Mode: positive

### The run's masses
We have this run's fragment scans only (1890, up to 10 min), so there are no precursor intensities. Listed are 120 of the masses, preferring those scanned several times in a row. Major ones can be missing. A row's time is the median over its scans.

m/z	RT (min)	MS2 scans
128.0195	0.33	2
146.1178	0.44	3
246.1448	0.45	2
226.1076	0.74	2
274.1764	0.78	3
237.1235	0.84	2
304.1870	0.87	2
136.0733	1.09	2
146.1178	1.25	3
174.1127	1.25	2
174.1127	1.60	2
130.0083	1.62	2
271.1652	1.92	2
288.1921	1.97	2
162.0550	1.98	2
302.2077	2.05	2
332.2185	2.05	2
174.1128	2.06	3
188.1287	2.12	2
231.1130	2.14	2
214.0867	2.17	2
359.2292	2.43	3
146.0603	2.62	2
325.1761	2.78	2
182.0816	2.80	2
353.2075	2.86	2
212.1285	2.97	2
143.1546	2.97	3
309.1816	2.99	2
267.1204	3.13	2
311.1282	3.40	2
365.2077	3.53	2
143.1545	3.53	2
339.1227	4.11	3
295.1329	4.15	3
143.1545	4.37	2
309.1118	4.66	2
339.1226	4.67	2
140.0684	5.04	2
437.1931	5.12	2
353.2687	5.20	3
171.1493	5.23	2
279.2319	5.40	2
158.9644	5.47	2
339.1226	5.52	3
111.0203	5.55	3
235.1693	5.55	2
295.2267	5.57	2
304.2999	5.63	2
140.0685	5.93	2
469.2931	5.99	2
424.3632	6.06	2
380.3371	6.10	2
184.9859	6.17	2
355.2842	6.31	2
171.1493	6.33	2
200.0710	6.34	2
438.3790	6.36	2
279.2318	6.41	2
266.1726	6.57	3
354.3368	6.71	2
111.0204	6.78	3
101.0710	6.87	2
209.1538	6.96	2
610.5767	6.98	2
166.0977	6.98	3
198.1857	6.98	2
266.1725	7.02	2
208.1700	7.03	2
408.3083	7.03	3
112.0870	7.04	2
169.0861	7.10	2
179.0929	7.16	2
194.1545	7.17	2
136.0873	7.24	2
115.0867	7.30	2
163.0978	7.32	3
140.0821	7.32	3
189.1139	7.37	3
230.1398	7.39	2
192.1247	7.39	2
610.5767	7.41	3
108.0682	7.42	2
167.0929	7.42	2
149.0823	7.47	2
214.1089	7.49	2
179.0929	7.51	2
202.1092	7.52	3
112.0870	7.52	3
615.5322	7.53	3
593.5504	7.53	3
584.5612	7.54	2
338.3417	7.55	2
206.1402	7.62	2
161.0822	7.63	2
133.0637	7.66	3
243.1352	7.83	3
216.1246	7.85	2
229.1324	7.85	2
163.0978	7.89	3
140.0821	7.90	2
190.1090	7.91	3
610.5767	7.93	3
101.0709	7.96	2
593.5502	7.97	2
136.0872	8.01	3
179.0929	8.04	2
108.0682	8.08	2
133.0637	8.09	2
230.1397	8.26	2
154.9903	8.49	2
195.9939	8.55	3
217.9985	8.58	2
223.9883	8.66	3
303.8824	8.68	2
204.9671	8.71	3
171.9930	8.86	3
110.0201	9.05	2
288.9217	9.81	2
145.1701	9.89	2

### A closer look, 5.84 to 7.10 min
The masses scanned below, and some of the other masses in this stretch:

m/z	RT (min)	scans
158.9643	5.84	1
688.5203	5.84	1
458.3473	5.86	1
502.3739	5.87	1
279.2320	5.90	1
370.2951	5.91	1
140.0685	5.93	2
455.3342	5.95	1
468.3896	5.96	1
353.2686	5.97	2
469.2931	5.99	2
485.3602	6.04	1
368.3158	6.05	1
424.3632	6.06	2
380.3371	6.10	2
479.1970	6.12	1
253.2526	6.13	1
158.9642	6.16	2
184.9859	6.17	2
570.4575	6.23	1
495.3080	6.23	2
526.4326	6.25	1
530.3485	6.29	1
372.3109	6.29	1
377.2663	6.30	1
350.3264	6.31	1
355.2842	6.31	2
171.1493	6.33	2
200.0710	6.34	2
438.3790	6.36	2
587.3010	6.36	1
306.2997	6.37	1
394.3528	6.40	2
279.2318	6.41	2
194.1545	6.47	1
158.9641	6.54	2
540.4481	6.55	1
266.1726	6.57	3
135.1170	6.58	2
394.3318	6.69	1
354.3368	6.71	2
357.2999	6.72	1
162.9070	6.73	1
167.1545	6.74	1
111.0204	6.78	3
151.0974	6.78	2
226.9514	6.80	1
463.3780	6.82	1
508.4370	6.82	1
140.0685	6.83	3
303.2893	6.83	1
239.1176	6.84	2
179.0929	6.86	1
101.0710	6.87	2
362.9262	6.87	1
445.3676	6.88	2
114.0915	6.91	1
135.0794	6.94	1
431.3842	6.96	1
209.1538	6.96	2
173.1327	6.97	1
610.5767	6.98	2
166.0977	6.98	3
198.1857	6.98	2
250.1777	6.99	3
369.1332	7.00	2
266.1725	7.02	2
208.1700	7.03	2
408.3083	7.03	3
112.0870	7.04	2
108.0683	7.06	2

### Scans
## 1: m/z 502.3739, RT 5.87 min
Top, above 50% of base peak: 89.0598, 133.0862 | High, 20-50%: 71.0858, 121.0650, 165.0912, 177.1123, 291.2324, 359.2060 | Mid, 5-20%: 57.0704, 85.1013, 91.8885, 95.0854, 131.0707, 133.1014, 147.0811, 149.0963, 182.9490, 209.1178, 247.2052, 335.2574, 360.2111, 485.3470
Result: Ion formula C27H52NO7+; adduct and structure open. (p = 1.00). Class: Benzene and substituted derivatives.
Fragment ions: 485.3470 C27H49O7+; 359.2060 C18H31O7+; 247.2052 C17H27O+; 209.1178 C12H17O3+; 165.0912 C10H13O2+; 149.0963 C10H13O+; 147.0811 C10H11O+; 133.1014 C10H13+; 131.0707 C6H11O3+; 121.0650 C8H9O+; 95.0854 C7H11+; 85.1013 C6H13+; 71.0858 C5H11+; 57.0704 C4H9+

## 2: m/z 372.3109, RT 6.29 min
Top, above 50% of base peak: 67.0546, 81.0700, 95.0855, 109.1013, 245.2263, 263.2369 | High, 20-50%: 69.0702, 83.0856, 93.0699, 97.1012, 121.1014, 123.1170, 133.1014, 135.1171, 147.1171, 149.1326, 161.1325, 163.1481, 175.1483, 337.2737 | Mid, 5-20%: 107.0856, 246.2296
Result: MG 18:2, C21H38O4, [M+NH4]+ (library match). Class: monoacylglycerol.
Fragment ions: 337.2737 C21H37O3+; 263.2369 C18H31O+; 245.2263 C18H29+; 175.1483 C13H19+; 163.1481 C12H19+; 161.1325 C12H17+; 149.1326 C11H17+; 147.1171 C11H15+; 135.1171 C10H15+; 133.1014 C10H13+; 123.1170 C9H15+; 121.1014 C9H13+; 109.1013 C8H13+; 107.0856 C8H11+; 97.1012 C7H13+; 95.0855 C7H11+; 93.0699 C7H9+; 83.0856 C6H11+; 81.0700 C6H9+

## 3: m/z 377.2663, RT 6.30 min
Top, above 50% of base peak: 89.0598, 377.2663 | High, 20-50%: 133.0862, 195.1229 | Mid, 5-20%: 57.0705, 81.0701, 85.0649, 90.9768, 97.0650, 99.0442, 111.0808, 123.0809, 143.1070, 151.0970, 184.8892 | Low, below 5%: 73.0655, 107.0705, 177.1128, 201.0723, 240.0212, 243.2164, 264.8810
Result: Comes out with scan 2, and the two masses fit one molecule, C21H38O4, as [M+NH4]+ there and [M+Na]+ here. Lipid MG 18:2 (C21H38O4, [M+Na]+); chains and positions are not fixed. This ion alone may not settle the call. (p = 0.93).
Fragment ions: 377.2663 precursor; 151.0970 C6H15O4+; 143.1070 C8H15O2+; 123.0809 C8H11O+; 111.0808 C7H11O+; 107.0705 C4H11O3+; 99.0442 C5H7O2+; 97.0650 C6H9O+; 85.0649 C5H9O+; 81.0701 C6H9+; 73.0655 C4H9O+; 57.0705 C4H9+

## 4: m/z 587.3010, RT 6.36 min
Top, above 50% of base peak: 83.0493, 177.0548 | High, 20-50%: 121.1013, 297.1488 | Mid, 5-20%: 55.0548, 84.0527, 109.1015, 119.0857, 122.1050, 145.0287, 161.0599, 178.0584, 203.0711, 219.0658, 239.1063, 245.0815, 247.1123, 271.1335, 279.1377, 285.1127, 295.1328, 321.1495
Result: Ion formula C36H43O7+; adduct and structure open. (p = 0.98). Class: Diarylheptanoids.
Fragment ions: 321.1495 C21H21O3+; 297.1488 C19H21O3+; 295.1328 C19H19O3+; 285.1127 C17H17O4+; 279.1377 C19H19O2+; 271.1335 C17H19O3+; 247.1123 C18H15O+; 245.0815 C14H13O4+; 239.1063 C16H15O2+; 219.0658 C12H11O4+; 203.0711 C12H11O3+; 177.0548 C10H9O3+; 161.0599 C10H9O2+; 145.0287 C9H5O2+; 121.1013 C9H13+; 119.0857 C9H11+; 109.1015 C8H13+; 83.0493 C5H7O+; 55.0548 C4H7+

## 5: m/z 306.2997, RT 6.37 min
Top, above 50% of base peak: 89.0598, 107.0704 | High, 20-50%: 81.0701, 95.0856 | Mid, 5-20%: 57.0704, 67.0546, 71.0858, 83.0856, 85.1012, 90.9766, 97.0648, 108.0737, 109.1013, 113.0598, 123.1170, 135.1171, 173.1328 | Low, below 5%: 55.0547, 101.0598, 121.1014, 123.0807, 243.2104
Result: Ion C17H40NO3+, likely [M+NH4]+ of C17H36O3; structure open. (p = 0.98).
Possible structures for C17H36O3 [M+NH4]+ (probability): 0.39 2-(2-tridecoxyethoxy)ethanol, CCCCCCCCCCCCCOCCOCCO; 0.61 something else
Fragment ions: 135.1171 C10H15+; 123.1170 C9H15+; 121.1014 C9H13+; 109.1013 C8H13+; 107.0704 C4H11O3+; 101.0598 C5H9O2+; 97.0648 C6H9O+; 95.0856 C7H11+; 85.1012 C6H13+; 83.0856 C6H11+; 81.0701 C6H9+; 71.0858 C5H11+; 67.0546 C5H7+; 57.0704 C4H9+; 55.0547 C4H7+

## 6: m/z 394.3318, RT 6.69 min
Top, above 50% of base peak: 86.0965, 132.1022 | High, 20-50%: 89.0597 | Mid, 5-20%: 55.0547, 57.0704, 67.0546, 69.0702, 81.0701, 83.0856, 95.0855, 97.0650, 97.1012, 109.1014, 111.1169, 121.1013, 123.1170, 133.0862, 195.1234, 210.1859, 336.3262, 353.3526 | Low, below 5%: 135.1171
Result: [M+H]+ of C24H43NO3. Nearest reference: FA 18:2 amide of leucine; the fit is partial.
Fragment ions: 132.1022 C6H14NO2+; 123.1170 C9H15+; 121.1013 C9H13+; 109.1014 C8H13+; 97.1012 C7H13+; 95.0855 C7H11+; 86.0965 C5H12N+; 83.0856 C6H11+; 81.0701 C6H9+; 69.0702 C5H9+; 67.0546 C5H7+; 57.0704 C4H9+; 55.0547 C4H7+

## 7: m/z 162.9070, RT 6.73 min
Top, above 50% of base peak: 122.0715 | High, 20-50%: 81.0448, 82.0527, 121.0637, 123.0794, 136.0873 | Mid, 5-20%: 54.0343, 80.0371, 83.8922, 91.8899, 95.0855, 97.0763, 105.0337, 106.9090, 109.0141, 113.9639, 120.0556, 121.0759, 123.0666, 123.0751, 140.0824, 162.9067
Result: Unassigned.

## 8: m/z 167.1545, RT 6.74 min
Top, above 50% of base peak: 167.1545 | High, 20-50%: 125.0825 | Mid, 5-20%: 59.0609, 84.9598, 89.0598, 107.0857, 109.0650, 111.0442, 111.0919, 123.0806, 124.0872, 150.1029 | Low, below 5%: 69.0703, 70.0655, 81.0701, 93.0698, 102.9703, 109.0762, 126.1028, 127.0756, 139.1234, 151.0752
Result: Ion formula probably C10H19N2+. The call may need more than this one scan.

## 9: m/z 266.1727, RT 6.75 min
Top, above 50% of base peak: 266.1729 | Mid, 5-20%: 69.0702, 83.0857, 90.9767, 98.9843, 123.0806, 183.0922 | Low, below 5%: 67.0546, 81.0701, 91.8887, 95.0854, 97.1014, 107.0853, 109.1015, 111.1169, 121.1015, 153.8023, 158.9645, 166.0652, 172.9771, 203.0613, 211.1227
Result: Ion formula C13H25NNaO3+; adduct and structure open. This ion alone may not settle the call. (p = 0.97).
Fragment ions: 266.1729 precursor; 123.0806 C8H11O+; 121.1015 C9H13+; 111.1169 C8H15+; 109.1015 C8H13+; 107.0853 C8H11+; 97.1014 C7H13+; 95.0854 C7H11+; 83.0857 C6H11+; 81.0701 C6H9+; 69.0702 C5H9+; 67.0546 C5H7+

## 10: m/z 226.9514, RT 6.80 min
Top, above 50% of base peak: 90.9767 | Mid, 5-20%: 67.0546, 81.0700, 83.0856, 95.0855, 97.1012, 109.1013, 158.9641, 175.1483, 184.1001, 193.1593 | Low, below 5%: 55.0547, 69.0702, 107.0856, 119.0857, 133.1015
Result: Likely salt cluster ion. (p = 0.95)

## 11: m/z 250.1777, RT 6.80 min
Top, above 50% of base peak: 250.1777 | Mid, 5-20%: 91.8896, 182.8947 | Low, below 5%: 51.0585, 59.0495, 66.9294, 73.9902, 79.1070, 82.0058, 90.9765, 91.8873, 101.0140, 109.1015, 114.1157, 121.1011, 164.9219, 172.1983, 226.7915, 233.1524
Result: Ion formula C13H25NNaO2+; adduct and structure open. This ion alone may not settle the call.

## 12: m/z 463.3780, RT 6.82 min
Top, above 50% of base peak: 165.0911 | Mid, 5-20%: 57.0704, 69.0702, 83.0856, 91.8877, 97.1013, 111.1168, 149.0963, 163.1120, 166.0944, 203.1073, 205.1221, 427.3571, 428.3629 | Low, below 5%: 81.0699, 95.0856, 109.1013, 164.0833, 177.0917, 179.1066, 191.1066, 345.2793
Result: Tentatively Cc1c(C)c2c(c(C)c1O)CCC(C)(CCCC(C)CCCC(C)(O)CCCC(C)(C)O)O2 or a related isomer (C29H50O4, [M+H]+). (p = 0.51). Class: Prenol lipids.
Possible structures for C29H50O4 [M+H]+ (probability): 0.14 Cc1c(C)c2c(c(C)c1O)CCC(C)(CCCC(C)CCCC(C)(O)CCCC(C)(C)O)O2; 0.05 Cc1c(C)c2c(c(C)c1O)CCC(C)(CCCC(C)CC(O)CC(C)CCCC(C)(C)O)O2; 0.81 something else
Fragment ions: 427.3571 C29H47O2+; 345.2793 C23H37O2+; 205.1221 C13H17O2+; 203.1073 C13H15O2+; 191.1066 C12H15O2+; 179.1066 C11H15O2+; 165.0911 C10H13O2+; 163.1120 C11H15O+; 149.0963 C10H13O+; 111.1168 C8H15+; 109.1013 C8H13+; 97.1013 C7H13+; 95.0856 C7H11+; 83.0856 C6H11+; 81.0699 C6H9+; 69.0702 C5H9+; 57.0704 C4H9+

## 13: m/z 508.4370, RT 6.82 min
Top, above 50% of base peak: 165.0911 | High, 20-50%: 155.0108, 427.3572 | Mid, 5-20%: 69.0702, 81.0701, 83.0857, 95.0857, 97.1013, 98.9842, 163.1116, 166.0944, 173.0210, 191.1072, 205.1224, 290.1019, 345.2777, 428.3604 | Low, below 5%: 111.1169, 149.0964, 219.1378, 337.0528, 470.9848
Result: Ion formula probably C31H58NO4+. (p = 0.57).
Fragment ions: 427.3572 C29H47O2+; 219.1378 C14H19O2+; 205.1224 C13H17O2+; 191.1072 C12H15O2+; 165.0911 C10H13O2+; 163.1116 C11H15O+; 149.0964 C10H13O+; 111.1169 C8H15+; 97.1013 C7H13+; 95.0857 C7H11+; 83.0857 C6H11+; 81.0701 C6H9+; 69.0702 C5H9+

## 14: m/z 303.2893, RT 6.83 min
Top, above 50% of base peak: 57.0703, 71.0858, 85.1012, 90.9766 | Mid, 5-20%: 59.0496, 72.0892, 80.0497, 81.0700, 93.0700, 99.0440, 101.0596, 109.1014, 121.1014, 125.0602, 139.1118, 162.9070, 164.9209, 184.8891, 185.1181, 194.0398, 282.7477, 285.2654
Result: Tentatively 1-(1-dodecoxypropan-2-yloxy)propan-2-ol, CCCCCCCCCCCCOCC(C)OCC(C)O or a related isomer (C18H38O3, [M+H]+). (p = 0.51). Class: Organooxygen compounds.
Fragment ions: 139.1118 C9H15O+; 121.1014 C9H13+; 109.1014 C8H13+; 101.0596 C5H9O2+; 93.0700 C7H9+; 85.1012 C6H13+; 81.0700 C6H9+; 71.0858 C5H11+; 59.0496 C3H7O+; 57.0703 C4H9+

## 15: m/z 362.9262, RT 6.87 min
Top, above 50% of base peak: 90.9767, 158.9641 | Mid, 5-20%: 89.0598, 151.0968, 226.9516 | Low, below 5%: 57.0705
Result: Likely salt cluster ion. (p = 0.94)

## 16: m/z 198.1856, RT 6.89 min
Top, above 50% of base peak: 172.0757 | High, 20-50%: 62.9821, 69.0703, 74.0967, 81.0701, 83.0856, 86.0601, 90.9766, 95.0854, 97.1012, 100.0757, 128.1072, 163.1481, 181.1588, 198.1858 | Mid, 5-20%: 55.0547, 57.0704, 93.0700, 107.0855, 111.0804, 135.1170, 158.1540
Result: Ion C12H24NO+, likely [M+H]+ of C12H23NO; structure open. (p = 0.86).
Fragment ions: 198.1858 precursor; 181.1588 C12H21O+; 163.1481 C12H19+; 158.1540 C9H20NO+; 135.1170 C10H15+; 128.1072 C7H14NO+; 111.0804 C7H11O+; 107.0855 C8H11+; 100.0757 C5H10NO+; 97.1012 C7H13+; 95.0854 C7H11+; 93.0700 C7H9+; 86.0601 C4H8NO+; 83.0856 C6H11+; 81.0701 C6H9+; 74.0967 C4H12N+; 69.0703 C5H9+; 57.0704 C4H9+; 55.0547 C4H7+

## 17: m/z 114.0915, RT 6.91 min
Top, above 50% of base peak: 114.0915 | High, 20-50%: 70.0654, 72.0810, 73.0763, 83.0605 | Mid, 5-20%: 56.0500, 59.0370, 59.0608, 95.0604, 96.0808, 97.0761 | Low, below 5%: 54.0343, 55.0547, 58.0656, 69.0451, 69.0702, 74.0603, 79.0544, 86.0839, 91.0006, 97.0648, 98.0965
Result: Ion formula C6H12NO+; adduct and structure open. May be an in-source fragment.

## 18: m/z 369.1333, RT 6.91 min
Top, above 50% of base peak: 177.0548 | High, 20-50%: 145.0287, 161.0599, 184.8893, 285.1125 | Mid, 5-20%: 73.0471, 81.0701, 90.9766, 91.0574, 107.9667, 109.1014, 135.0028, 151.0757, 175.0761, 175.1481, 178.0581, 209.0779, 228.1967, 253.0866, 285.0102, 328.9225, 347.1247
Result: [M+H]+ of C21H20O6; best candidate, uncertain: curcumin, COc1cc(C=CC(=O)CC(=O)C=Cc2ccc(O)c(OC)c2)ccc1O. (p = 0.52).
Possible structures for C21H20O6 [M+H]+ (probability): 0.52 curcumin, COc1cc(C=CC(=O)CC(=O)C=Cc2ccc(O)c(OC)c2)ccc1O; 0.22 COc1ccc(C=CC(=O)CC(=O)C=Cc2cccc(O)c2OC)cc1O; 0.26 something else
Fragment ions: 285.1125 C17H17O4+; 253.0866 C16H13O3+; 177.0548 C10H9O3+; 175.0761 C11H11O2+; 161.0599 C10H9O2+; 151.0757 C9H11O2+; 145.0287 C9H5O2+; 109.1014 C8H13+; 81.0701 C6H9+

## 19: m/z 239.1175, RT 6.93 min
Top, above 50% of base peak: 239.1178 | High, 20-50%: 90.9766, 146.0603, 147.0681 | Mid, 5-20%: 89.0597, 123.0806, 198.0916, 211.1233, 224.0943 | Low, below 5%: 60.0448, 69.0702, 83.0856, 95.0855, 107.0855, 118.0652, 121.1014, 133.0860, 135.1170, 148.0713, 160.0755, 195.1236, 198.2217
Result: Ion formula probably C15H15N2O+. The call may need more than this one scan. (p = 0.80).
Fragment ions: 239.1178 precursor; 224.0943 C14H12N2O+•; 211.1233 C14H15N2+; 198.0916 C13H12NO+; 160.0755 C10H10NO+; 147.0681 C9H9NO+•; 146.0603 C9H8NO+; 123.0806 C8H11O+; 118.0652 C8H8N+; 107.0855 C8H11+; 95.0855 C7H11+; 69.0702 C5H9+; 60.0448 C2H6NO+

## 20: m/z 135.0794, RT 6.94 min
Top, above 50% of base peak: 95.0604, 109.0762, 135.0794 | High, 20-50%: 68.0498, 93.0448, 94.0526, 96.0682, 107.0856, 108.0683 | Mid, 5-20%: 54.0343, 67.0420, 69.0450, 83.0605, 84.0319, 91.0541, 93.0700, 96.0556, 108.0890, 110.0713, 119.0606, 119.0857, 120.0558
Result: Neutral losses: HCN to 108.0683, CO to 107.0856, C2H2O to 93.0700. Low-mass fragments fit 120.0558 C6H6N3+, 119.0857 C9H11+, 119.0606 C7H7N2+, 107.0856 C8H11+, 96.0556 C4H6N3+, 95.0604 C5H7N2+, 93.0700 C7H9+, 93.0448 C5H5N2+, 91.0541 C7H7+, 69.0450 C3H5N2+, 68.0498 C4H6N+.

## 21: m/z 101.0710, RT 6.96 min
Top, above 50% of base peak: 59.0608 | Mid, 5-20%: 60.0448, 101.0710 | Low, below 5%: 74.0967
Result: Ion C4H9N2O+, likely [M+H]+ of C4H8N2O; structure open. (p = 0.82). Class: Carboxylic acids and derivatives.
Possible structures for C4H8N2O [M+H]+ (probability): 0.20 N-(1-aminoethylidene)acetamide, CC(=O)N=C(C)N; 0.05 N-(methyliminomethyl)acetamide, CN=CNC(C)=O; 0.75 something else
Fragment ions: 101.0710 precursor; 60.0448 C2H6NO+; 59.0608 C2H7N2+

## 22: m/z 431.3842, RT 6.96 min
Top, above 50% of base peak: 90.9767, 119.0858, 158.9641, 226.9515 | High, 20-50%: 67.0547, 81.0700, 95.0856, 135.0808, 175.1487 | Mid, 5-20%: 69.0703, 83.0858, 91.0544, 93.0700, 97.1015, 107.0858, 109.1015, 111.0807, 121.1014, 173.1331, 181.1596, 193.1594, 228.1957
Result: Low-mass fragments fit 173.1331 C13H17+, 135.0808 C9H11O+, 121.1014 C9H13+, 119.0858 C9H11+, 111.0807 C7H11O+, 109.1015 C8H13+, 107.0858 C8H11+, 97.1015 C7H13+, 95.0856 C7H11+, 93.0700 C7H9+, 91.0544 C7H7+, 83.0858 C6H11+, 81.0700 C6H9+, 69.0703 C5H9+, 67.0547 C5H7+.

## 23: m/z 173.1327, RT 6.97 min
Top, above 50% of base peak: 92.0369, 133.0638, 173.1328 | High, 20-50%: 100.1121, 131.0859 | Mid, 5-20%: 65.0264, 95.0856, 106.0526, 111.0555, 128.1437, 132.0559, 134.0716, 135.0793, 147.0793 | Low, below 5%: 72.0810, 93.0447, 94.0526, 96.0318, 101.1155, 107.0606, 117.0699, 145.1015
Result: Ion formula probably C13H17+. This ion alone may not settle the call. Much of the strong signal is not assigned to this ion.

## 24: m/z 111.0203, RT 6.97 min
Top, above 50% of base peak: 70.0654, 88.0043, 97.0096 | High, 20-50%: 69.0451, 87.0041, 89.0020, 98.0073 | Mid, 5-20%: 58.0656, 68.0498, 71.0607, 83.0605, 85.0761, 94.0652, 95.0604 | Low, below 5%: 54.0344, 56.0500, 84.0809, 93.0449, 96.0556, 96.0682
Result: Not annotated.

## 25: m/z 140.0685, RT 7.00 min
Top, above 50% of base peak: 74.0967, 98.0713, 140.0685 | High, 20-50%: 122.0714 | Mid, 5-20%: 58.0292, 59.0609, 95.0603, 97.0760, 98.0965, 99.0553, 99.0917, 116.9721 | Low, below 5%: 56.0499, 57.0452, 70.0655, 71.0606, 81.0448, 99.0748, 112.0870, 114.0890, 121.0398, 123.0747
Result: Low-mass fragments fit 99.0553 C4H7N2O+, 98.0713 C4H8N3+, 95.0603 C5H7N2+, 81.0448 C4H5N2+, 70.0655 C4H8N+, 59.0609 C2H7N2+, 58.0292 C2H4NO+.

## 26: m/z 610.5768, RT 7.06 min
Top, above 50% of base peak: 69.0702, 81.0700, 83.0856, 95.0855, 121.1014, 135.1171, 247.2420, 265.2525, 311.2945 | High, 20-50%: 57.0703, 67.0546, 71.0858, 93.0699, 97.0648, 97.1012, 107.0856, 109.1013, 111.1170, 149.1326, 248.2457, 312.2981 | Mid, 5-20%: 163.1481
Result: Tentatively 2-[(Z)-octadec-9-enoyl]oxyethyl octadecanoate, CCCCCCCCC=CCCCCCCCC(=O)OCCOC(=O)CCCCCCCCCCCCCCCCC or a related isomer (C38H72O4, [M+NH4]+). (p = 0.52). Class: Fatty Acyls.
Fragment ions: 311.2945 C20H39O2+; 265.2525 C18H33O+; 247.2420 C18H31+; 163.1481 C12H19+; 149.1326 C11H17+; 135.1171 C10H15+; 121.1014 C9H13+; 111.1170 C8H15+; 109.1013 C8H13+; 107.0856 C8H11+; 97.1012 C7H13+; 97.0648 C6H9O+; 95.0855 C7H11+; 93.0699 C7H9+; 83.0856 C6H11+; 81.0700 C6H9+; 71.0858 C5H11+; 69.0702 C5H9+; 67.0546 C5H7+; 57.0703 C4H9+

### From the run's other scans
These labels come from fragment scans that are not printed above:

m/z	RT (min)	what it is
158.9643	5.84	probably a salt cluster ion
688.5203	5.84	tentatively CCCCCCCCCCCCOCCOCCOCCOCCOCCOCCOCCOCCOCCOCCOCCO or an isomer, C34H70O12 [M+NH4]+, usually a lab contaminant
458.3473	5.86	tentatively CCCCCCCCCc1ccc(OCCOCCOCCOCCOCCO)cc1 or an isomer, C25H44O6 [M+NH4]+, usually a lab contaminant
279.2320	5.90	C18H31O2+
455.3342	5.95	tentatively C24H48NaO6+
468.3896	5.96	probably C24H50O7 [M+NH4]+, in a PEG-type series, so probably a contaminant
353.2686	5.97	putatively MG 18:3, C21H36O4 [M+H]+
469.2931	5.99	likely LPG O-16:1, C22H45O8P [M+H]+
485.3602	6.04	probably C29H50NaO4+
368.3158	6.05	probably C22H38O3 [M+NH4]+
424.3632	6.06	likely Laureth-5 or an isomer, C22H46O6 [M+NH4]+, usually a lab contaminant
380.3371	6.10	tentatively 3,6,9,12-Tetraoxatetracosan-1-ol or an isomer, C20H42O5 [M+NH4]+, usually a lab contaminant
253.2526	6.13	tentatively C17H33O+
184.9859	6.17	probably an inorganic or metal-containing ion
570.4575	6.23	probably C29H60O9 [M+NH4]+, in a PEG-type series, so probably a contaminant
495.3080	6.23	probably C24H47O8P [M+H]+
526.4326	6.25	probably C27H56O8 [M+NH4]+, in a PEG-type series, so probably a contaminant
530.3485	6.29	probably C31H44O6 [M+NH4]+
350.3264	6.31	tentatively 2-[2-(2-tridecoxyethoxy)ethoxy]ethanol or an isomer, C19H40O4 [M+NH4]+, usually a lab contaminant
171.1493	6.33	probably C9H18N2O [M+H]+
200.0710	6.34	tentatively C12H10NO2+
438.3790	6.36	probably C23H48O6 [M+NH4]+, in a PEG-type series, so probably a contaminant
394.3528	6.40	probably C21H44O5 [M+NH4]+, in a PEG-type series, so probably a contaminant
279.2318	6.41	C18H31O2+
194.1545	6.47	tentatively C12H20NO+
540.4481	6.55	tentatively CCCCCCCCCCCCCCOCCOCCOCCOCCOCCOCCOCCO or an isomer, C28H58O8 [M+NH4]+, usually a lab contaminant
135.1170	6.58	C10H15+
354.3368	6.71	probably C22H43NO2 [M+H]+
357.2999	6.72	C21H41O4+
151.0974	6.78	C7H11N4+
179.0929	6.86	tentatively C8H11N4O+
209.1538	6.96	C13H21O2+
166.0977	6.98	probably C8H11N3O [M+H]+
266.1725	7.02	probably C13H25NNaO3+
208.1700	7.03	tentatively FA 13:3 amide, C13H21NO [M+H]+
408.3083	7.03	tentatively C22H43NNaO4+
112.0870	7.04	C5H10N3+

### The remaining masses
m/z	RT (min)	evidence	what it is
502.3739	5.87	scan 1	C27H52NO7+
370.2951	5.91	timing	probably [M+NH4]+ of the molecule that gives 353.2686 (putatively MG 18:3)
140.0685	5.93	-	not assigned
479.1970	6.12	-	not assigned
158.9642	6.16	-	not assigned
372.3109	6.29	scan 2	putatively MG 18:2, C21H38O4 [M+NH4]+
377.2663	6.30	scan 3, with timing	probably [M+Na]+ of the molecule that gives 372.3109 (putatively MG 18:2)
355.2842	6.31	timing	probably [M+H]+ of the molecule that gives 372.3109 (putatively MG 18:2)
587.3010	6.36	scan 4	C36H43O7+
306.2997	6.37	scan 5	probably C17H36O3 [M+NH4]+, in a PEG-type series, so probably a contaminant
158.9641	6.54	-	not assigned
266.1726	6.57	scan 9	probably C13H25NNaO3+
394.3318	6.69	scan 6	tentatively FA 18:2 amide of leucine or an isomer, C24H43NO3 [M+H]+
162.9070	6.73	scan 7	not assigned
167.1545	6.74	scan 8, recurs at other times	tentatively C10H19N2+ (perhaps background, or a peak's tail)
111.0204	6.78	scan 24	not assigned
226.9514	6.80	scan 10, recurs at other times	probably a salt cluster ion (perhaps background, or a peak's tail)
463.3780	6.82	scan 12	tentatively Cc1c(C)c2c(c(C)c1O)CCC(C)(CCCC(C)CCCC(C)(O)CCCC(C)(C)O)O2 or an isomer, C29H50O4 [M+H]+
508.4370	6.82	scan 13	tentatively C31H58NO4+
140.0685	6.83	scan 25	not assigned
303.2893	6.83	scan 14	tentatively 1-(1-dodecoxypropan-2-yloxy)propan-2-ol or an isomer, C18H38O3 [M+H]+, usually a lab contaminant
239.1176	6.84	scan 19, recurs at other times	tentatively C15H15N2O+ (perhaps background, or a peak's tail)
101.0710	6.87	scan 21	probably C4H8N2O [M+H]+
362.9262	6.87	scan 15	probably a salt cluster ion
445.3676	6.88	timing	probably [M+H-H2O]+ of the molecule that gives 463.3780 (C29H50O4)
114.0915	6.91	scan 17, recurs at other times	probably C6H12NO+ (perhaps background, or a peak's tail)
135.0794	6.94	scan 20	not assigned
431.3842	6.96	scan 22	not assigned
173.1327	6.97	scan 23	tentatively C13H17+ (the spectrum may be mixed)
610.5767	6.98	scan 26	tentatively 2-[(Z)-octadec-9-enoyl]oxyethyl octadecanoate or an isomer, C38H72O4 [M+NH4]+, usually a lab contaminant
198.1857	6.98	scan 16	probably C12H23NO [M+H]+
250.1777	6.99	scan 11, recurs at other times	probably C13H25NNaO2+ (perhaps background, or a peak's tail)
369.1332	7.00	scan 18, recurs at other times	tentatively curcumin, C21H20O6 [M+H]+ (perhaps background, or a peak's tail)
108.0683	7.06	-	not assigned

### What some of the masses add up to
- At 5.97 min, 2 masses probably come from one molecule, putatively MG 18:3 (C21H36O4): 353.2686 [M+H]+ and 370.2951 [M+NH4]+.
- At 6.29 min, 3 masses probably come from one molecule, putatively MG 18:2 (C21H38O4): 372.3109 [M+NH4]+, 355.2842 [M+H]+ and 377.2663 [M+Na]+.
- At 6.82 min, 2 masses probably come from one molecule, tentatively Cc1c(C)c2c(c(C)c1O)CCC(C)(CCCC(C)CCCC(C)(O)CCCC(C)(C)O)O2 or an isomer (C29H50O4): 463.3780 [M+H]+ and 445.3676 [M+H-H2O]+.